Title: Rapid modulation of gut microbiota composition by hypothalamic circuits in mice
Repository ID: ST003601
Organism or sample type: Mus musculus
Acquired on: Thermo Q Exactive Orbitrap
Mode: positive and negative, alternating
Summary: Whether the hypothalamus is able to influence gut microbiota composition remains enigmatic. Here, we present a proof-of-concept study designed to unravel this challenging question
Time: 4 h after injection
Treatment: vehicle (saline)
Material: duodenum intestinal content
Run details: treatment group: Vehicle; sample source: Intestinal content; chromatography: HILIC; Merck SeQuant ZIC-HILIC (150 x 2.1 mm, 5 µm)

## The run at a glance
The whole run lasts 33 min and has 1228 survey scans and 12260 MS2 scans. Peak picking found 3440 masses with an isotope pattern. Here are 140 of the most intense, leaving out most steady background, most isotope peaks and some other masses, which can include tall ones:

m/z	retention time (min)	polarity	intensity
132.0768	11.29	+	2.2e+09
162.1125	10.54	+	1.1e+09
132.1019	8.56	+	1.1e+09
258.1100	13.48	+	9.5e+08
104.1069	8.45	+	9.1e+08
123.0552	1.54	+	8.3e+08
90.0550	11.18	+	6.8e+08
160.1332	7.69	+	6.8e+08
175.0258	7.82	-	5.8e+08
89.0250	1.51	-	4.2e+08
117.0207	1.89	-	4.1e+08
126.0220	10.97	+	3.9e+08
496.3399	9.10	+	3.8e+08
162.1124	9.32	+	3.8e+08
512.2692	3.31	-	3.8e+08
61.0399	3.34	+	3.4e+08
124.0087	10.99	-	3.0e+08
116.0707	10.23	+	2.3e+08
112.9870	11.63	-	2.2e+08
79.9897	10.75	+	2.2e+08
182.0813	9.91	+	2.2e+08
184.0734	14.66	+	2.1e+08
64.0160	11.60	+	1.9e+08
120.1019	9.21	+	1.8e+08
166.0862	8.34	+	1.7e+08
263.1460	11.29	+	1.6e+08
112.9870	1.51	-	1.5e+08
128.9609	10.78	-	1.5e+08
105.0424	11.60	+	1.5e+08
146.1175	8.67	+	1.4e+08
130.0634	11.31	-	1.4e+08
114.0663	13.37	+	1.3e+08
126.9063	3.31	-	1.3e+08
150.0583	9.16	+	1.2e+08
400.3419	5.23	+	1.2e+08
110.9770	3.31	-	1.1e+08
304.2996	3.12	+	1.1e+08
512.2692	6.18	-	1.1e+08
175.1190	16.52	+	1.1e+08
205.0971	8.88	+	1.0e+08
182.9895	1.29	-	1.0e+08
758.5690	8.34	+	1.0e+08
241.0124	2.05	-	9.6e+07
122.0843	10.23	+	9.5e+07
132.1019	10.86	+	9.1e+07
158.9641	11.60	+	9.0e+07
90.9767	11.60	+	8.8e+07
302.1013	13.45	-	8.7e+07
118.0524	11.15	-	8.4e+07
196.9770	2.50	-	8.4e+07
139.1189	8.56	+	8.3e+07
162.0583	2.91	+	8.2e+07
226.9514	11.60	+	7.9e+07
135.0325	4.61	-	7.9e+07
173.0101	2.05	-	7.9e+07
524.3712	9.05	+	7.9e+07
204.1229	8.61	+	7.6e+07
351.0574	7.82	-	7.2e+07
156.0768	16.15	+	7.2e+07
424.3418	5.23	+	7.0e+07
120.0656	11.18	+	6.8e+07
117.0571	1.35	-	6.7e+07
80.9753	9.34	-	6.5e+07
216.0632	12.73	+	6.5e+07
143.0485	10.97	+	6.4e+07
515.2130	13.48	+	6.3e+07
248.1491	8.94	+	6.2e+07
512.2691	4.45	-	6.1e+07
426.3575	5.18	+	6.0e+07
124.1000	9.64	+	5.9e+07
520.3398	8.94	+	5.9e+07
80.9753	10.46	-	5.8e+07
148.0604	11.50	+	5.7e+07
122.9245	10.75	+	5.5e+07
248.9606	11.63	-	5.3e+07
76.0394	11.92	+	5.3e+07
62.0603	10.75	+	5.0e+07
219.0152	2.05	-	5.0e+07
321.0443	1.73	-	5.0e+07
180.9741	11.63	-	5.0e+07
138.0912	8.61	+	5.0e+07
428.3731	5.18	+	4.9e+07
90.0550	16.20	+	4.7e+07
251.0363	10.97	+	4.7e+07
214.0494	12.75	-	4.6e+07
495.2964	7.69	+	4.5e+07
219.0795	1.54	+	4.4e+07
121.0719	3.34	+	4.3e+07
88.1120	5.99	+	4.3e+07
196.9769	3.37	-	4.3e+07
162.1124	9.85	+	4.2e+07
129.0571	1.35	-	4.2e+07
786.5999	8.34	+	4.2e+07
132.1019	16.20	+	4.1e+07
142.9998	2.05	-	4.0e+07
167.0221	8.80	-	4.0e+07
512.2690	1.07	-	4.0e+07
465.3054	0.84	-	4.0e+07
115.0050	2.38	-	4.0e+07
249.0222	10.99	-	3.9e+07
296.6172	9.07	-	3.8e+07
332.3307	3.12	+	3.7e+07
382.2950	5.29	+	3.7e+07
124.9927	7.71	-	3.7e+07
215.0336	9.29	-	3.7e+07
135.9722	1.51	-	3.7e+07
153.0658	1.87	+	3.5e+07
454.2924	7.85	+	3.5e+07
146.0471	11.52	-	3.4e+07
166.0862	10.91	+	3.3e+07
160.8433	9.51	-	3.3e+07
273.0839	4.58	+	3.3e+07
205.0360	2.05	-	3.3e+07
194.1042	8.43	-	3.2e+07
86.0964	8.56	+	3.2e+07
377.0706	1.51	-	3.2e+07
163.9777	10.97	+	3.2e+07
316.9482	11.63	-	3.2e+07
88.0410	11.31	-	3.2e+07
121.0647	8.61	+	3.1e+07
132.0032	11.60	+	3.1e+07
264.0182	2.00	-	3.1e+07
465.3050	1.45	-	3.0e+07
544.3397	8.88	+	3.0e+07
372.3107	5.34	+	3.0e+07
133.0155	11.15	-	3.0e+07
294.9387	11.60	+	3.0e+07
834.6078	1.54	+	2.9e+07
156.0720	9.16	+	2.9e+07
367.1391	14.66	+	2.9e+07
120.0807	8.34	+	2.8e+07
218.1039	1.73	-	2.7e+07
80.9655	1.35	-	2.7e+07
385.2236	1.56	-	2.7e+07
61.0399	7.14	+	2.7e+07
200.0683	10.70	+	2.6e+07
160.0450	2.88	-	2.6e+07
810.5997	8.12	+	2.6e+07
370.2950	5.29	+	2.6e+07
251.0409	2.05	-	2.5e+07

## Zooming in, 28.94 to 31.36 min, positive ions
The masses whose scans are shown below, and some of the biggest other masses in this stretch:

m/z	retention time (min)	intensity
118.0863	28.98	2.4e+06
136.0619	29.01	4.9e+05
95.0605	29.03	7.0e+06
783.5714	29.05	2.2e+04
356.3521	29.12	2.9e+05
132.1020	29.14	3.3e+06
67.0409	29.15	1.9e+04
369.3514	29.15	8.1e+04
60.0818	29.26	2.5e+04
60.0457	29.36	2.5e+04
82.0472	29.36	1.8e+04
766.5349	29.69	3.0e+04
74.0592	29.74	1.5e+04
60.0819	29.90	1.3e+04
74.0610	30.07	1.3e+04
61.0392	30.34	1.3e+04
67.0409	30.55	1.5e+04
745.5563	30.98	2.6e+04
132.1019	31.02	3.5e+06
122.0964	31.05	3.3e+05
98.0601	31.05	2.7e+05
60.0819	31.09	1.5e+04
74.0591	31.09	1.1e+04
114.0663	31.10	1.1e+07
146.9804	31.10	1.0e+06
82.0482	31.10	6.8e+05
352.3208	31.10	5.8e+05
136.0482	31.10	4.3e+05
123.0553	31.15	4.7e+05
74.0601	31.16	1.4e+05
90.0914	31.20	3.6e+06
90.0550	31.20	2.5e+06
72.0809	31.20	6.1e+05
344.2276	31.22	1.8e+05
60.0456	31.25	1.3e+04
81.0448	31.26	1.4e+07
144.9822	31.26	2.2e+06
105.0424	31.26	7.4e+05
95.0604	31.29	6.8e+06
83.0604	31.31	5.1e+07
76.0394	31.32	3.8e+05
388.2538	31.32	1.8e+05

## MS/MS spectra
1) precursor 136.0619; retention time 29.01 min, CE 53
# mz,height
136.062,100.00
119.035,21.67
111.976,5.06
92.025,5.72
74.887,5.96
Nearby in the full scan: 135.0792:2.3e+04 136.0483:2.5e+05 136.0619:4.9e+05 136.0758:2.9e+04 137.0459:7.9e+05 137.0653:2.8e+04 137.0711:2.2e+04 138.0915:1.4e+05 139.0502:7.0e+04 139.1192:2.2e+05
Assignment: Ion formula C5H6N5+; adduct and structure open. (p = 1.00). Likely class: Imidazopyrimidines.
Fragment ions:
  m/z 92.025 C4H2N3+ (loss of CH4N2)
  m/z 119.035 C5H3N4+ (loss of NH3)
  m/z 136.062 precursor

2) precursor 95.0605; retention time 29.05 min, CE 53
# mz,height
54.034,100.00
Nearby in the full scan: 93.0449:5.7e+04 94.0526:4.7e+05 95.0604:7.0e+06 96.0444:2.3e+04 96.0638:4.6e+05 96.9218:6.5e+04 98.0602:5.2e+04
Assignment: Ion formula C5H7N2+; adduct and structure open. (p = 1.00).
Fragment ions:
  m/z 54.034 C3H4N+ (loss of C2H3N)

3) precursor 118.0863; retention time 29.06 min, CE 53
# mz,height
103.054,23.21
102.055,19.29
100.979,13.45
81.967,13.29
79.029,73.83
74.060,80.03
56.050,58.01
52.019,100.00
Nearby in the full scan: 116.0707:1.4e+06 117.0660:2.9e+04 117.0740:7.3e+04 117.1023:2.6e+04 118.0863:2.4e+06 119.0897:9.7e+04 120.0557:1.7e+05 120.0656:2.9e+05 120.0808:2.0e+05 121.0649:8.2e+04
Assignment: Ion formula C5H12NO2+; adduct and structure open. (p = 0.99).
Fragment ions:
  m/z 52.019 C3H2N+
  m/z 56.050 C3H6N+ (loss of C2H6O2)
  m/z 74.060 C3H8NO+ (loss of C2H4O)
  m/z 102.055 C4H8NO2+ (loss of CH4)

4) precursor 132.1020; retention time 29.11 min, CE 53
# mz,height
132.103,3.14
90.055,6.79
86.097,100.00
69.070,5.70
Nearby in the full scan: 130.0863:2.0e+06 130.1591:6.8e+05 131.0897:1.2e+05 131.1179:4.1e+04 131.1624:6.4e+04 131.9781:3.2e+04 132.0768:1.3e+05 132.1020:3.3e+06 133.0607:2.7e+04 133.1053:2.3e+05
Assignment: Ion C6H14NO2+, likely [M+H]+ of C6H13NO2; structure open. (p = 0.98). Likely class: Carboxylic acids and derivatives.
Fragment ions:
  m/z 69.070 C5H9+ (loss of CH5NO2)
  m/z 86.097 C5H12N+ (loss of CH2O2)
  m/z 90.055 C3H8NO2+ (loss of C3H6)
  m/z 132.103 precursor
Structure candidates for C6H13NO2 [M+H]+, most likely first:
  10% 2-(propylamino)propanoic acid, CCCNC(C)C(=O)O
  9% Leucine, CC(C)CC(N)C(=O)O
  81% something else

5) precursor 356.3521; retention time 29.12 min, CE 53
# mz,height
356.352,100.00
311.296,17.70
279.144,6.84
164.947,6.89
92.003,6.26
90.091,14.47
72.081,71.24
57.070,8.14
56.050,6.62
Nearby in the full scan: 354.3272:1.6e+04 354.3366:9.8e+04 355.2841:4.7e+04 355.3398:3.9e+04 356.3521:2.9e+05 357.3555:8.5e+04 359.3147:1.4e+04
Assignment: Ion C22H46NO2+, likely [M+H]+ of C22H45NO2; structure open. (p = 0.97). Likely class: Fatty Acyls.
Fragment ions:
  m/z 56.050 C3H6N+
  m/z 57.070 C4H9+
  m/z 72.081 C4H10N+
  m/z 90.091 C4H12NO+
  m/z 311.296 C20H39O2+ (loss of C2H7N)
  m/z 356.352 precursor
Structure candidates for C22H45NO2 [M+H]+, most likely first:
  28% 2-(dimethylamino)ethyl octadecanoate, CCCCCCCCCCCCCCCCCC(=O)OCCN(C)C
  4% 1-(dimethylamino)ethyl octadecanoate, CCCCCCCCCCCCCCCCCC(=O)OC(C)N(C)C
  68% something else

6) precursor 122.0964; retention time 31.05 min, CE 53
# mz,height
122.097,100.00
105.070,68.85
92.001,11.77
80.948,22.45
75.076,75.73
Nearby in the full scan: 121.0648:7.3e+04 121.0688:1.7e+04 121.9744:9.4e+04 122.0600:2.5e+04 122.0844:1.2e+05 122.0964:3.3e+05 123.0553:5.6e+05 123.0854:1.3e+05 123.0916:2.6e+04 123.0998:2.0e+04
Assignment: Ion formula C8H12N+; adduct and structure open.

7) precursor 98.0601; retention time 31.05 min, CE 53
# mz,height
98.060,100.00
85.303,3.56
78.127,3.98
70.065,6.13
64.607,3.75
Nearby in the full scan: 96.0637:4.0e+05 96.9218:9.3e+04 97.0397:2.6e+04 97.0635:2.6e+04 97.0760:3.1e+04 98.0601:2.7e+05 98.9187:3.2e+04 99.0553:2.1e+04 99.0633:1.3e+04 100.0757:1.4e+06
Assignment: Ion formula C5H8NO+; adduct and structure open. This scan alone may not settle the call.

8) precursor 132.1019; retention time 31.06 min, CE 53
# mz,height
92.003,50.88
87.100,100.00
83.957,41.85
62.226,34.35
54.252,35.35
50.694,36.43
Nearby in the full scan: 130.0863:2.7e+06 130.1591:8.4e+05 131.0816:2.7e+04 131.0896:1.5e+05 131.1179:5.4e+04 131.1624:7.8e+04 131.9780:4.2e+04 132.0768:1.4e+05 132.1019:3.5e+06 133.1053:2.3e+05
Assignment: Ion formula C6H14NO2+; adduct and structure open. Some main peaks are unassigned, so the spectrum may be mixed.

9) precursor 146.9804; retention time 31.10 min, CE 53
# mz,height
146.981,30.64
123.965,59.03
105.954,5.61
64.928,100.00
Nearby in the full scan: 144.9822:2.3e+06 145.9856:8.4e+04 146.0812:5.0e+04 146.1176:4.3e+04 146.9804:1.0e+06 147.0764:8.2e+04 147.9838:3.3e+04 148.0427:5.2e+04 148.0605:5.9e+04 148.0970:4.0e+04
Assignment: Reads as inorganic or metal-containing ion. (p = 0.80)

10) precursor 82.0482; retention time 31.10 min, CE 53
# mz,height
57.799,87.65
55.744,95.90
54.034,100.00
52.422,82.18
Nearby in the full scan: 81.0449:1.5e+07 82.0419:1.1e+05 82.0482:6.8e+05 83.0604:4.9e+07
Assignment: Ion formula C4H5N2+; adduct and structure open. The selected precursor is its M+1 isotope peak.

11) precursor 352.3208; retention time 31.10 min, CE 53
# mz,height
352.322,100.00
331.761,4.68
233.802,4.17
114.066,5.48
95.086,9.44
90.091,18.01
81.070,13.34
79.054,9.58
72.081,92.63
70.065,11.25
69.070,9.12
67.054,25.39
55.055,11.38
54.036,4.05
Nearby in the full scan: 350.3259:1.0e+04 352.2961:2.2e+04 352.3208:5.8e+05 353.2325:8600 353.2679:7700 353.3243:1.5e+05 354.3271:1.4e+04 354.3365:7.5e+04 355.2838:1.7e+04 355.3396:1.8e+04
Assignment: [M+H]+ of C22H41NO2; a weak lead is 2-(dimethylamino)ethyl (9Z,12Z)-octadeca-9,12-dienoate, CCCCCC=CCC=CCCCCCCCC(=O)OCCN(C)C or something close to it. (p = 0.56). Likely class: Fatty Acyls.
Fragment ions:
  m/z 55.055 C4H7+
  m/z 67.054 C5H7+
  m/z 69.070 C5H9+
  m/z 70.065 C4H8N+
  m/z 72.081 C4H10N+
  m/z 79.054 C6H7+
  m/z 81.070 C6H9+
  m/z 90.091 C4H12NO+
  m/z 95.086 C7H11+
  m/z 352.322 precursor

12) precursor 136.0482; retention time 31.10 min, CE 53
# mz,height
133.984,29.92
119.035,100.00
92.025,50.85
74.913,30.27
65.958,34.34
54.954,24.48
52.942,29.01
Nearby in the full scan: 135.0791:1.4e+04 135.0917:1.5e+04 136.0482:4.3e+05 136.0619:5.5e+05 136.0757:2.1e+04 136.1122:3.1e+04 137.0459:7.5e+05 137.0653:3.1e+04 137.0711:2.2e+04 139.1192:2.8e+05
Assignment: Tentative composition C4H7N3NaO+. This ion alone may not settle the call. The spectrum may be mixed.

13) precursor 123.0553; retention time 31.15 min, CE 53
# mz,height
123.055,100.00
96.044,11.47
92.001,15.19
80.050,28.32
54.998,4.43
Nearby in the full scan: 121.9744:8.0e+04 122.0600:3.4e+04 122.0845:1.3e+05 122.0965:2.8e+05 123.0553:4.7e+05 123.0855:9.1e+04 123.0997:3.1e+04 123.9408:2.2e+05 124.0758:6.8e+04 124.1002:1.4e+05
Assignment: [M+H]+ of C6H6N2O; a weak lead is Isonicotinamide, NC(=O)c1ccncc1 or something close to it. (p = 0.52).
Fragment ions:
  m/z 80.050 C5H6N+ (loss of HNCO)
  m/z 96.044 C5H6NO+ (loss of HCN)
  m/z 123.055 precursor

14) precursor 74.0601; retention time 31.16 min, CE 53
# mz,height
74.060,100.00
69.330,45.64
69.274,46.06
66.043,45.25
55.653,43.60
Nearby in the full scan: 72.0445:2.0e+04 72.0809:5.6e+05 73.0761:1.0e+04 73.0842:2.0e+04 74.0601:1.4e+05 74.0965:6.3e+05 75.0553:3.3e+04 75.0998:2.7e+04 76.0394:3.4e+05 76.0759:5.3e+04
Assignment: Ion formula C3H8NO+; adduct and structure open. This scan alone may not settle the call. The spectrum may be mixed.

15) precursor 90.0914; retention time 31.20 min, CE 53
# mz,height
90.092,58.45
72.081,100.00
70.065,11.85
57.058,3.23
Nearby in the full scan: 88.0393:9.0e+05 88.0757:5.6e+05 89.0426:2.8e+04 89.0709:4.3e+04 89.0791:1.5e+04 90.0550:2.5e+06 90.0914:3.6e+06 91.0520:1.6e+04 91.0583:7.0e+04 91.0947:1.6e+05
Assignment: Likely Dimethylethanolamine, CN(C)CCO (C4H11NO, [M+H]+). (p = 0.77). Likely class: Organonitrogen compounds.
Fragment ions:
  m/z 72.081 C4H10N+ (loss of H2O)
  m/z 90.092 precursor
Structure candidates for C4H11NO [M+H]+, most likely first:
  77% Dimethylethanolamine, CN(C)CCO
  23% something else

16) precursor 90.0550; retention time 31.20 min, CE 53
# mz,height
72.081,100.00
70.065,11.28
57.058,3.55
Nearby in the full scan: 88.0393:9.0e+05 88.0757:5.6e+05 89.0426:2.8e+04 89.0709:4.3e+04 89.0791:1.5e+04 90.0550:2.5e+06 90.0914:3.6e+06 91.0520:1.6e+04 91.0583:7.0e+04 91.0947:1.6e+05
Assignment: Ion formula C3H8NO2+; adduct and structure open. Some main peaks are unassigned, so the spectrum may be mixed. The spectrum may be mixed.

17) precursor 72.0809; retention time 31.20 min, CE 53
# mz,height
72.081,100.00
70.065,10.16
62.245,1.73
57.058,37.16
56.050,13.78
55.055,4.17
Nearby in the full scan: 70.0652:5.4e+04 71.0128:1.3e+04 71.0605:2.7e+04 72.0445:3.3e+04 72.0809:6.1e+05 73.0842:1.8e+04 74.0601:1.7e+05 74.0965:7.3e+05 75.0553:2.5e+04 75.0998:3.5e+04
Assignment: Ion formula C4H10N+; adduct and structure open. (p = 1.00).
Fragment ions:
  m/z 55.055 C4H7+ (loss of NH3)
  m/z 56.050 C3H6N+ (loss of CH4)
  m/z 72.081 precursor

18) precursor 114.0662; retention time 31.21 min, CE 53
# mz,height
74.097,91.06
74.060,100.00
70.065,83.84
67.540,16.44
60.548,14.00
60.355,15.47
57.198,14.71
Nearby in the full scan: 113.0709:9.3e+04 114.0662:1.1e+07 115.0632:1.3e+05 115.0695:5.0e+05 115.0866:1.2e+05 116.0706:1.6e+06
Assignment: Ion formula C4H8N3O+; adduct and structure open. This scan alone may not settle the call.

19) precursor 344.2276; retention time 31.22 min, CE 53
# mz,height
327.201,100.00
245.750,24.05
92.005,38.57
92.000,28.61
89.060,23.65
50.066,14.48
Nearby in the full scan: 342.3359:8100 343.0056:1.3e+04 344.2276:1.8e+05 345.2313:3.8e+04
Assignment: Likely heptaethylene glycol, OCCOCCOCCOCCOCCOCCOCCO (C14H30O8, [M+NH4]+). This scan alone may not settle the call. (p = 0.81).
Fragment ions:
  m/z 89.060 C4H9O2+ from *CCOCCO
  m/z 327.201 C14H31O8+ (loss of NH3)
Structure candidates for C14H30O8 [M+NH4]+, most likely first:
  81% heptaethylene glycol, OCCOCCOCCOCCOCCOCCOCCO
  19% something else

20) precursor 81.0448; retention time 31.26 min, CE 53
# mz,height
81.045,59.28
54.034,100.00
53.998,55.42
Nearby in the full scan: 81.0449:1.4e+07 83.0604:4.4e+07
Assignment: Ion C4H5N2+, likely [M+H]+ of C4H4N2; structure open. (p = 0.88).
Fragment ions:
  m/z 54.034 C3H4N+ (loss of HCN)
  m/z 81.045 precursor
Structure candidates for C4H4N2 [M+H]+, most likely first:
  29% Pyrimidine, c1cncnc1
  7% Pyridazine, c1ccnnc1
  7% Pyrazine, c1cnccn1
  57% something else

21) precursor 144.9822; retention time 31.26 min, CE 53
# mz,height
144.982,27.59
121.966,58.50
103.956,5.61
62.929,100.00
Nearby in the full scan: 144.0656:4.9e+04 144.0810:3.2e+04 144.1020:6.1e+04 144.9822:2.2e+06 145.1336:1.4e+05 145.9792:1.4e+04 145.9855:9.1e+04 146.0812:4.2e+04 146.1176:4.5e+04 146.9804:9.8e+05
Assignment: Reads as inorganic or metal-containing ion. (p = 0.80)

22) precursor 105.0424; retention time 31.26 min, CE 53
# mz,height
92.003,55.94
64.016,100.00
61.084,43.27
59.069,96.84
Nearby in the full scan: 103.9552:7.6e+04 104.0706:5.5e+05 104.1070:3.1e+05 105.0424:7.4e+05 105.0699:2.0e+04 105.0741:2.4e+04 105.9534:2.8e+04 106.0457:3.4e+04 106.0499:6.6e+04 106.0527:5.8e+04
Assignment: Tentative composition C4H6N2Na+.

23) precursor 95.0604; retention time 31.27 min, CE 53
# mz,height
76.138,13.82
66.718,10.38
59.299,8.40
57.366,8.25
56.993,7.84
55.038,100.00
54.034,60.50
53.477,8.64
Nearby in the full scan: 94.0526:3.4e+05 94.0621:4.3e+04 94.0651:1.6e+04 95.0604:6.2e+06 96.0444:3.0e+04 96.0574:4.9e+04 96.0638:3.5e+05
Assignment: Tentative composition C5H7N2+. Some main peaks are unassigned, so the spectrum may be mixed.

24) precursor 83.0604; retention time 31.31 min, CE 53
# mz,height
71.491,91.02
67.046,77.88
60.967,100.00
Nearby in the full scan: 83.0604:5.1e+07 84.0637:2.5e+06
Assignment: Ion formula C4H7N2+; adduct and structure open. This scan alone may not settle the call. Some main peaks are unassigned, so the spectrum may be mixed.

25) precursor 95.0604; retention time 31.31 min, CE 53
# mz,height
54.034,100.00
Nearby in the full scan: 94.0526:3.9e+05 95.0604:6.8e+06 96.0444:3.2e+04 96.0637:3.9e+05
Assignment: Ion formula C5H7N2+; adduct and structure open. (p = 1.00).
Fragment ions:
  m/z 54.034 C3H4N+ (loss of C2H3N)

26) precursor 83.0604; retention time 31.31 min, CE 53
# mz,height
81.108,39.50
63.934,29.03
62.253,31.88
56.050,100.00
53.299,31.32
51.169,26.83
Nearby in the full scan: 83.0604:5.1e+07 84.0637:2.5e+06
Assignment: Ion C4H7N2+, likely [M+H]+ of C4H6N2; structure open. Some main peaks are unassigned, so the spectrum may be mixed.

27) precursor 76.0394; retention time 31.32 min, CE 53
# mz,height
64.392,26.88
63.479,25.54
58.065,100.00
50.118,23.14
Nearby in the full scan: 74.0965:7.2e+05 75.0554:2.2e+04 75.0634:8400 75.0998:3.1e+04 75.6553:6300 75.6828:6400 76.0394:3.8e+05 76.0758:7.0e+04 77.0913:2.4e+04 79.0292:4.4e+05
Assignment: Tentative composition C2H6NO2+. This scan alone may not settle the call. Some main peaks are unassigned, so the spectrum may be mixed.

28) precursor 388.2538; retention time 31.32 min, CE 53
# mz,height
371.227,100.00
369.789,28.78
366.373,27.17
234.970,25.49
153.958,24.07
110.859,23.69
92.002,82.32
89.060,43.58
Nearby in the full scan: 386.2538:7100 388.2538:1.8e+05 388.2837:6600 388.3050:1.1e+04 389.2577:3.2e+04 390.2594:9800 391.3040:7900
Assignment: Tentative composition C16H38NO9+. This scan alone may not settle the call. Some main peaks are unassigned, so the spectrum may be mixed.

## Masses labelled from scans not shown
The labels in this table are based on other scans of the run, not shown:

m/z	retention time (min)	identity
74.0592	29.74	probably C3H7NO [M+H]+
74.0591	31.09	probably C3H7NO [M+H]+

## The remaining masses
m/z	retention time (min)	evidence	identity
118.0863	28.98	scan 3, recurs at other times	C5H12NO2+ (perhaps background, or a peak's tail)
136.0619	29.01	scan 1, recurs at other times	C5H6N5+ (perhaps background, or a peak's tail)
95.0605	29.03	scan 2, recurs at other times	C5H7N2+ (perhaps background, or a peak's tail)
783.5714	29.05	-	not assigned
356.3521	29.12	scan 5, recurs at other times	probably C22H45NO2 [M+H]+ (perhaps background, or a peak's tail)
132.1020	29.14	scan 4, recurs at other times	probably C6H13NO2 [M+H]+ (perhaps background, or a peak's tail)
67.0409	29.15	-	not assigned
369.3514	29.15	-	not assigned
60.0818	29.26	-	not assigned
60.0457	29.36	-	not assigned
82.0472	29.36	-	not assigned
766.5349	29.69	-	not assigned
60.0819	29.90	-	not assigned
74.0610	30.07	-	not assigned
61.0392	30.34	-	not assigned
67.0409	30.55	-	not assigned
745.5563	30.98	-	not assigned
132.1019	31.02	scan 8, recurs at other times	probably C6H14NO2+ (the spectrum may be mixed) (perhaps background, or a peak's tail)
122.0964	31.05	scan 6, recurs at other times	probably C8H12N+ (perhaps background, or a peak's tail)
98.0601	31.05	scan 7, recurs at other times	probably C5H8NO+ (perhaps background, or a peak's tail)
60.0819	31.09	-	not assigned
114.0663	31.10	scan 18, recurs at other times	probably C4H8N3O+ (perhaps background, or a peak's tail)
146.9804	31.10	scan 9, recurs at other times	probably an inorganic or metal-containing ion (perhaps background, or a peak's tail)
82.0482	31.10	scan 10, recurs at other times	perhaps an isotope peak of C4H5N2+ (perhaps background, or a peak's tail)
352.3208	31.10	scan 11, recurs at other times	tentatively 2-(dimethylamino)ethyl (9Z,12Z)-octadeca-9,12-dienoate or an isomer, C22H41NO2 [M+H]+ (perhaps background, or a peak's tail)
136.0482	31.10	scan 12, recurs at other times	tentatively C4H7N3NaO+ (the spectrum may be mixed) (perhaps background, or a peak's tail)
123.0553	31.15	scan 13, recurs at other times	tentatively Isonicotinamide or an isomer, C6H6N2O [M+H]+ (perhaps background, or a peak's tail)
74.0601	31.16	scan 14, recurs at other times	probably C3H8NO+ (the spectrum may be mixed) (perhaps background, or a peak's tail)
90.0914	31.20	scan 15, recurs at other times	likely Dimethylethanolamine, C4H11NO [M+H]+ (perhaps background, or a peak's tail)
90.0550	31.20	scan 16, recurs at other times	probably C3H8NO2+ (the spectrum may be mixed) (perhaps background, or a peak's tail)
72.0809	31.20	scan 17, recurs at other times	C4H10N+ (perhaps background, or a peak's tail)
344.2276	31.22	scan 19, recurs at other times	likely heptaethylene glycol, C14H30O8 [M+NH4]+, usually a lab contaminant (perhaps background, or a peak's tail)
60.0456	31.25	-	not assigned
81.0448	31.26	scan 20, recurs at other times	probably C4H4N2 [M+H]+ (perhaps background, or a peak's tail)
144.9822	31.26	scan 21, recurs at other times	probably an inorganic or metal-containing ion (perhaps background, or a peak's tail)
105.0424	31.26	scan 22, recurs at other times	tentatively C4H6N2Na+ (perhaps background, or a peak's tail)
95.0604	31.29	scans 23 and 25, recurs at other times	tentatively C5H7N2+ (the spectrum may be mixed) (perhaps background, or a peak's tail)
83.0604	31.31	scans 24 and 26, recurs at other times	probably C4H6N2 [M+H]+ (the spectrum may be mixed) (perhaps background, or a peak's tail)
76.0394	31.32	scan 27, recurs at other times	tentatively C2H6NO2+ (the spectrum may be mixed) (perhaps background, or a peak's tail)
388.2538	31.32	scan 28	tentatively C16H38NO9+ (the spectrum may be mixed)